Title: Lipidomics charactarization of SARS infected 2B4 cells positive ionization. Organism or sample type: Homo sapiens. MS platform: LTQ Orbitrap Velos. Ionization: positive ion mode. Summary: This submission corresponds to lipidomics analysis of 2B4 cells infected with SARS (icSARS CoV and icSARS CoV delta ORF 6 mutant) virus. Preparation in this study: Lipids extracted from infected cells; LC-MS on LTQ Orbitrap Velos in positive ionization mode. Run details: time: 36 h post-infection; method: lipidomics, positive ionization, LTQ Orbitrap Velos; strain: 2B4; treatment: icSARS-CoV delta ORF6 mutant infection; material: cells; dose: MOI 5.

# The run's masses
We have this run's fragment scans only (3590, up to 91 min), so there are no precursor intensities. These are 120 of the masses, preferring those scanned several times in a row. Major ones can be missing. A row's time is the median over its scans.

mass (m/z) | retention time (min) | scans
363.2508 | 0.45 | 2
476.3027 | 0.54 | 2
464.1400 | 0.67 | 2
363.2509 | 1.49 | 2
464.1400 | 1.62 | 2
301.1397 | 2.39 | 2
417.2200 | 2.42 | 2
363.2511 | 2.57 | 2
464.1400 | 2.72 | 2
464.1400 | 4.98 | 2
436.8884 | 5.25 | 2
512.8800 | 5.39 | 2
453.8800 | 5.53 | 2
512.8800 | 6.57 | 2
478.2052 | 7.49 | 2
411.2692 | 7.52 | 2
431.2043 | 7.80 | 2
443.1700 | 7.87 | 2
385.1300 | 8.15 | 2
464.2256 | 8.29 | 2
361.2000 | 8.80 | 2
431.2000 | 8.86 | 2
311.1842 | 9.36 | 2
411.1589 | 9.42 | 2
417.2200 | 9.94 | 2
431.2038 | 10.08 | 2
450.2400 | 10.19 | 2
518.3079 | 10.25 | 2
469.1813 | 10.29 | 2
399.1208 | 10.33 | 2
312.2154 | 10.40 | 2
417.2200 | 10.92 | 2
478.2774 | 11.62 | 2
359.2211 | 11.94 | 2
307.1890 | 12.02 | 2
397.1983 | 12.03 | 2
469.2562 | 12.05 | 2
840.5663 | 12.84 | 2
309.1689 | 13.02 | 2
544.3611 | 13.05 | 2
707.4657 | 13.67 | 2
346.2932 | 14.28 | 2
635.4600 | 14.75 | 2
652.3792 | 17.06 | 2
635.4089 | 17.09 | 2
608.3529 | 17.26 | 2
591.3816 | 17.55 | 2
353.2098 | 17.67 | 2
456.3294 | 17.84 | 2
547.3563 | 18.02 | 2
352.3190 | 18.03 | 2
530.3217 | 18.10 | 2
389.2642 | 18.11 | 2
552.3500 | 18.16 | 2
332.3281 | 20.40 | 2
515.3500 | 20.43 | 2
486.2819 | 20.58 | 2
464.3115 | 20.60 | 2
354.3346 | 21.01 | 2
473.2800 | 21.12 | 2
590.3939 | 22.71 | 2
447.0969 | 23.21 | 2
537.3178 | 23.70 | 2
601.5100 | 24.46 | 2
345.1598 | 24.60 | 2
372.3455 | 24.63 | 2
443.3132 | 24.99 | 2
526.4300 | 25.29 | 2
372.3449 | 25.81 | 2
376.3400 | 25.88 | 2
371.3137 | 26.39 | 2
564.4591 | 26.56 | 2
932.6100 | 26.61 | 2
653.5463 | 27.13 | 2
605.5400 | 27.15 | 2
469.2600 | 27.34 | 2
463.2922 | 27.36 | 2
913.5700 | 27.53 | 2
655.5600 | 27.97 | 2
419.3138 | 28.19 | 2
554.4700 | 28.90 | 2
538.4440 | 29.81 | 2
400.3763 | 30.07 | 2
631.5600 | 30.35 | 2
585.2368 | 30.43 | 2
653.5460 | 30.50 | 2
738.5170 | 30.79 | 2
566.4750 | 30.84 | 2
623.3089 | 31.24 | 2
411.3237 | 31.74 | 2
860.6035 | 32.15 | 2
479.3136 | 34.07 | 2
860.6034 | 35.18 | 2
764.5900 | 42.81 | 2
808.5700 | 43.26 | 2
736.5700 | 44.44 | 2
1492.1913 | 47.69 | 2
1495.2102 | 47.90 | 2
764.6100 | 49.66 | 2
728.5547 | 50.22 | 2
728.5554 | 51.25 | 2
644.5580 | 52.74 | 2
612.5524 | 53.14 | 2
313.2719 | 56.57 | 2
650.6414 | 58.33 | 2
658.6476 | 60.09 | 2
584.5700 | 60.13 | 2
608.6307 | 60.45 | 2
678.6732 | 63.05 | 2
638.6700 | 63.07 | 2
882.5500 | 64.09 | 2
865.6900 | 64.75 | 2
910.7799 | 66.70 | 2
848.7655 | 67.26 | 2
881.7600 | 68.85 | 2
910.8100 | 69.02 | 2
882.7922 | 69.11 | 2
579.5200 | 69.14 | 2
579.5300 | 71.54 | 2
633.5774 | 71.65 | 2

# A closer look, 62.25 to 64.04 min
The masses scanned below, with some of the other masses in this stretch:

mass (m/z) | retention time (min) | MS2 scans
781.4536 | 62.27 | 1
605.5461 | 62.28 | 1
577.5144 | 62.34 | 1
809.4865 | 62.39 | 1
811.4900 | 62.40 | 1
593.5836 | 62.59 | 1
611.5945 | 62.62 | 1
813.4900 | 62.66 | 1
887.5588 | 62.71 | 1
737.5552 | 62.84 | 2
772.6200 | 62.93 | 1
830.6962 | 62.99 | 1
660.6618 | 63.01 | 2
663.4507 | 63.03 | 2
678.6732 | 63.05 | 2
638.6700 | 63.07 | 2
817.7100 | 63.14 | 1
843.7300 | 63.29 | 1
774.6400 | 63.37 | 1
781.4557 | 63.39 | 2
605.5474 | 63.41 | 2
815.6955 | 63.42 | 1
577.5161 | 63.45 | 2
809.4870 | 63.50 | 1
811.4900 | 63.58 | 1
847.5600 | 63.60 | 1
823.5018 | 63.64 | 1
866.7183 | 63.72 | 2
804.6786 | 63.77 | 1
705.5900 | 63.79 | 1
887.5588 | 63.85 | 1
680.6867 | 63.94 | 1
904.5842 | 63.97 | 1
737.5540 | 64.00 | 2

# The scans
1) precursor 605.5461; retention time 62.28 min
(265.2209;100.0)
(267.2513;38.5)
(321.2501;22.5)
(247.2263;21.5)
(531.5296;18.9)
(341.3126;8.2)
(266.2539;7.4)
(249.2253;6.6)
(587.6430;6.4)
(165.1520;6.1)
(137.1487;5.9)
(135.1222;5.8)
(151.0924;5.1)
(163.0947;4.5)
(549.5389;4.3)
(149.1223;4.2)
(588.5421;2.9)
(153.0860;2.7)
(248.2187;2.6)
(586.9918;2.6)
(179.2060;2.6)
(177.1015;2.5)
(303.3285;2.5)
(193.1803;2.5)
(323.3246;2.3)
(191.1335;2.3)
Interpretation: The ion is C39H73O4+. This scan alone may not settle the call.

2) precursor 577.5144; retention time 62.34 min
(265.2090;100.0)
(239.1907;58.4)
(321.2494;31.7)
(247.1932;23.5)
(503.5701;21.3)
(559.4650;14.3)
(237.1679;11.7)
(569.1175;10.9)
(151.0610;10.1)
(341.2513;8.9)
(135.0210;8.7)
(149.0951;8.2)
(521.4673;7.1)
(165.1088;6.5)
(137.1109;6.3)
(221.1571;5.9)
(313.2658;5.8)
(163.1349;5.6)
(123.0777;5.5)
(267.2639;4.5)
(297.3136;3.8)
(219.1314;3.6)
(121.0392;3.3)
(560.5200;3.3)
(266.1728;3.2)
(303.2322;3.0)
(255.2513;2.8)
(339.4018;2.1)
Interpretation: Tentative composition C37H69O4+. This scan alone may not settle the call. Much of the strong signal is not assigned to this ion.

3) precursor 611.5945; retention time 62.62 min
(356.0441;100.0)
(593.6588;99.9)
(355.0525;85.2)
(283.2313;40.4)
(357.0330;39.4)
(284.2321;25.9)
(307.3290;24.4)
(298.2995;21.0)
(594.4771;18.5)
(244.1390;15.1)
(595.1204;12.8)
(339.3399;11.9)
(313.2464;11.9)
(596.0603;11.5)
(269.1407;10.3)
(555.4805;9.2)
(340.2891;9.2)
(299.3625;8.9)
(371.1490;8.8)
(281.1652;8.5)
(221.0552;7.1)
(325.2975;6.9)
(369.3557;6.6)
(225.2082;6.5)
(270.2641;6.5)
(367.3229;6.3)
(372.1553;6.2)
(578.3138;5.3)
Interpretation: Tentative composition C39H79O4+. This scan alone may not settle the call. Much of the strong signal is not assigned to this ion.

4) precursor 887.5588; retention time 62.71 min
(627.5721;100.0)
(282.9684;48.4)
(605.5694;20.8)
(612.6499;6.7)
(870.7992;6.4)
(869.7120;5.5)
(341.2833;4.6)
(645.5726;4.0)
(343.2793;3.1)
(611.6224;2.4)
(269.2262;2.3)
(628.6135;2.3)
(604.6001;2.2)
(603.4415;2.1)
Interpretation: The ion is C45H85NaO13P+. This scan alone may not settle the call.

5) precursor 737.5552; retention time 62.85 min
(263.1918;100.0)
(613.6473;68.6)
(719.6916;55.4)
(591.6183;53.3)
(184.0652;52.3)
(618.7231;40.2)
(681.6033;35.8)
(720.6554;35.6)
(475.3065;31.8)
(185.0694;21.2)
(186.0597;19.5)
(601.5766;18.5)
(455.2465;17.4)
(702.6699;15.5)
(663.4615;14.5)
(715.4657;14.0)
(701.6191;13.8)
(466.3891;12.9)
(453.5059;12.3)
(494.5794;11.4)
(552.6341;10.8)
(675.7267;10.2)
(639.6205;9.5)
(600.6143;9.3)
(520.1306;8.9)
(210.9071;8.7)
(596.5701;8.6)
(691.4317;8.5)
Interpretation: Tentative composition C42H78N2O6P+. This scan alone may not settle the call.

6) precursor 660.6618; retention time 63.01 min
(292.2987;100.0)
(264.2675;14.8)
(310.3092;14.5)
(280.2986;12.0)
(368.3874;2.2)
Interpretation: The ion is C44H86NO2+.
Assigned peaks:
- 264.2675: C18H34N+
- 280.2986: C19H38N+
- 292.2987: C20H38N+
- 310.3092: C20H40NO+

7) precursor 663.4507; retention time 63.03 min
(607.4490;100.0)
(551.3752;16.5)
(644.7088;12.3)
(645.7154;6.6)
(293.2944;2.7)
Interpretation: The ion is C42H64O4P+. This scan alone may not settle the call. Much of the strong signal is not assigned to this ion.

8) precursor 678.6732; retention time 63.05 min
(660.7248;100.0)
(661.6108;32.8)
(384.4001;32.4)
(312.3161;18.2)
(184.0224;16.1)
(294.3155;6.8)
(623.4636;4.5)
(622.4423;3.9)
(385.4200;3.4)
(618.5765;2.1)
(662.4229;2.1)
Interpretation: Tentative composition C44H88NO3+. This scan alone may not settle the call.

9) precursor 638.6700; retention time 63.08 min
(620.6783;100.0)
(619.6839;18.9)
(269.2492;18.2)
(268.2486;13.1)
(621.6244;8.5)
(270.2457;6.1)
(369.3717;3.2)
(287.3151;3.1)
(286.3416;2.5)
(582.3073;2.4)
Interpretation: Reads as inorganic or metal-containing ion. This scan alone may not settle the call.

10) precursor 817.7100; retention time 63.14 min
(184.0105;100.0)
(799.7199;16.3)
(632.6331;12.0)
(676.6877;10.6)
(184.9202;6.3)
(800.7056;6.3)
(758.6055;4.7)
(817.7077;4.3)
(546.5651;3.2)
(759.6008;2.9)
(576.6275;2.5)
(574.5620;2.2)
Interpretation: The ion is C47H98N2O6P+. This scan alone may not settle the call.

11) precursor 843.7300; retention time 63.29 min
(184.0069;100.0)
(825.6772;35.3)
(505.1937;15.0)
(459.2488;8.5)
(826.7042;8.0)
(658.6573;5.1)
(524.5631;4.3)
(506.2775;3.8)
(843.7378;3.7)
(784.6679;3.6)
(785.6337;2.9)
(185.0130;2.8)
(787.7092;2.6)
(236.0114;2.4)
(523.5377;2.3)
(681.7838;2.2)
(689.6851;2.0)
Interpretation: Tentative composition C49H100N2O6P+. This scan alone may not settle the call.

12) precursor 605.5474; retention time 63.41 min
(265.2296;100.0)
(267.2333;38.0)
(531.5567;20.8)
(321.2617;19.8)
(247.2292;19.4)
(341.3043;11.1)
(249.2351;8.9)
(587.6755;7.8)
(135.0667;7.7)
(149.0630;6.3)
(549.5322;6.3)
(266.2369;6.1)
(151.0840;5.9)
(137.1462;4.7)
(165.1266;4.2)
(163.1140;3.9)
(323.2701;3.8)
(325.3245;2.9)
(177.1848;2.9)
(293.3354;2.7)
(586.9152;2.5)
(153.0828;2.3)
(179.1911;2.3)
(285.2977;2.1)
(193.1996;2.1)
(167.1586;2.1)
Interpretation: The ion is C39H73O4+. This scan alone may not settle the call.

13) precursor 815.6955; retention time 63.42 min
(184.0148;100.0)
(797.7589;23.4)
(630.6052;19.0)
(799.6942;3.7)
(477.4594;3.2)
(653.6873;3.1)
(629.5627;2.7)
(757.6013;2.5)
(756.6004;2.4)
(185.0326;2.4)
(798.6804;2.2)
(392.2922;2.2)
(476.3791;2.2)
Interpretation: Probably SM 42:1;O2, C47H96N2O6P, as [M]+.
Assigned peaks:
- 184.0148: C7H7NO3P+

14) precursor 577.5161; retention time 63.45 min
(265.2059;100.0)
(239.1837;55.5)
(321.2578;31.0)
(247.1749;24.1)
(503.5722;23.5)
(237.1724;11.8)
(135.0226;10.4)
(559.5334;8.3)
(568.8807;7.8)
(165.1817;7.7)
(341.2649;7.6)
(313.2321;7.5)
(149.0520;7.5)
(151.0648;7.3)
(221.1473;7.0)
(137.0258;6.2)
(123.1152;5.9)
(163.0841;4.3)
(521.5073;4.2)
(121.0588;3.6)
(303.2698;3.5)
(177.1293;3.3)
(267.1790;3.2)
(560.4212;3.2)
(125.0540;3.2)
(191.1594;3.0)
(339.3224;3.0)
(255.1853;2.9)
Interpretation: Tentative composition C37H69O4+. This scan alone may not settle the call. Much of the strong signal is not assigned to this ion.

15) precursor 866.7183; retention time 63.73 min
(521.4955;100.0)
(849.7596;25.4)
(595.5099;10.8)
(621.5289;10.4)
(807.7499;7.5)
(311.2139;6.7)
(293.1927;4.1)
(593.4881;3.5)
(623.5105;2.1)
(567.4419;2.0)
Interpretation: Tentative composition C55H96NO6+.

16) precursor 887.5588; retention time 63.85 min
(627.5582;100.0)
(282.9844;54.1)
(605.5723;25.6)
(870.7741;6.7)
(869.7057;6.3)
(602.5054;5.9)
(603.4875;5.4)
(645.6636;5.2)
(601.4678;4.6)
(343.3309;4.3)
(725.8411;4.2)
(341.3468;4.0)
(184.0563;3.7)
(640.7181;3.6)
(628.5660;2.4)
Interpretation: C45H85NaO13P+; most likely C45H85O13P as [M+Na]+. No structure assigned. This scan alone may not settle the call.
Assigned peaks:
- 601.4678: C36H67NaO3P+

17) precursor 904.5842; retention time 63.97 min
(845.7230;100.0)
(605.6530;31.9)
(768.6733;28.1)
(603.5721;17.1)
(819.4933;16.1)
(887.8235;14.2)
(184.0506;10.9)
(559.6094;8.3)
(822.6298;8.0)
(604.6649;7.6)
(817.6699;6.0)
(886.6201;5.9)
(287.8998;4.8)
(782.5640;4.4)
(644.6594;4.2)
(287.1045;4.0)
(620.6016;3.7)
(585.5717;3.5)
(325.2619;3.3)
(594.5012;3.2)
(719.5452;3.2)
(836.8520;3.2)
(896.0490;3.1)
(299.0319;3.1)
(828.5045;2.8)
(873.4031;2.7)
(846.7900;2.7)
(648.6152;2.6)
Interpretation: Tentative composition C47H87NO13P+. This scan alone may not settle the call. Much of the strong signal is not assigned to this ion.

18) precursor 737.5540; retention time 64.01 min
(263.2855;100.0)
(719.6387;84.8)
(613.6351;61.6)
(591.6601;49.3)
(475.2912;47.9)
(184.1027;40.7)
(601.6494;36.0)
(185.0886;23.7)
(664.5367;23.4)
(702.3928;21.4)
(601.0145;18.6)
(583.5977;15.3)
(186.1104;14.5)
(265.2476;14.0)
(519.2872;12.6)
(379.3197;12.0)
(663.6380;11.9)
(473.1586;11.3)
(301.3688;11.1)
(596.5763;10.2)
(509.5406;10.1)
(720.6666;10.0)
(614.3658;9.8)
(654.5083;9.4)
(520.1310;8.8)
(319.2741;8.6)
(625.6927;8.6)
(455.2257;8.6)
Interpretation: Tentative composition C42H78N2O6P+. This scan alone may not settle the call. Much of the strong signal is not assigned to this ion.

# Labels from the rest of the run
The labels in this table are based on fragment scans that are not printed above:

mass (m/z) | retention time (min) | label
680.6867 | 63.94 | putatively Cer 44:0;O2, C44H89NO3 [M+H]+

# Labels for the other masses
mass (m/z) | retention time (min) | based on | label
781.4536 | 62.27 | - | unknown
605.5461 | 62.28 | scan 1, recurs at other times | probably C39H73O4+ (perhaps background, or a peak's tail)
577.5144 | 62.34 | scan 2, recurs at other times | tentatively C37H69O4+ (the spectrum may be mixed) (perhaps background, or a peak's tail)
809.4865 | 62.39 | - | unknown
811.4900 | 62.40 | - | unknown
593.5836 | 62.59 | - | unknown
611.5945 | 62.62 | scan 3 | tentatively C39H79O4+ (the spectrum may be mixed)
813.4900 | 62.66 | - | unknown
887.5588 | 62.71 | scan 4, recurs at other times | probably C45H85NaO13P+ (perhaps background, or a peak's tail)
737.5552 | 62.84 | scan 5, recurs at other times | tentatively C42H78N2O6P+ (perhaps background, or a peak's tail)
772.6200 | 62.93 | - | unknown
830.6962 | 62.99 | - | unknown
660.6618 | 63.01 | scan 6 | C44H86NO2+
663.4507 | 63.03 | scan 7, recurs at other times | probably C42H64O4P+ (the spectrum may be mixed) (perhaps background, or a peak's tail)
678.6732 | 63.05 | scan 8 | tentatively C44H88NO3+
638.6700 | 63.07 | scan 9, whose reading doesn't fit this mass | unknown
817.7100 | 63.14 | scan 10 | probably C47H98N2O6P+
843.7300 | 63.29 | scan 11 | tentatively C49H100N2O6P+
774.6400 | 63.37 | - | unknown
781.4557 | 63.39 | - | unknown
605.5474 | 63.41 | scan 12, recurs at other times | probably C39H73O4+ (perhaps background, or a peak's tail)
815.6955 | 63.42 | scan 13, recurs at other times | likely SM 42:1;O2, C47H96N2O6P [M]+ (perhaps background, or a peak's tail)
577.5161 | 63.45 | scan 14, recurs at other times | tentatively C37H69O4+ (the spectrum may be mixed) (perhaps background, or a peak's tail)
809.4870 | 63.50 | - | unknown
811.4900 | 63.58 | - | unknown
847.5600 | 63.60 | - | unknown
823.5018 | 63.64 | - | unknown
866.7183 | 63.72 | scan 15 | tentatively C55H96NO6+
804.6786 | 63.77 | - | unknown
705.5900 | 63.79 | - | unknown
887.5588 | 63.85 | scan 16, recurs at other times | probably C45H85O13P [M+Na]+ (perhaps background, or a peak's tail)
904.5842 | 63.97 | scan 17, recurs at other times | tentatively C47H87NO13P+ (the spectrum may be mixed) (perhaps background, or a peak's tail)
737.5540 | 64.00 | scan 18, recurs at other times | tentatively C42H78N2O6P+ (the spectrum may be mixed) (perhaps background, or a peak's tail)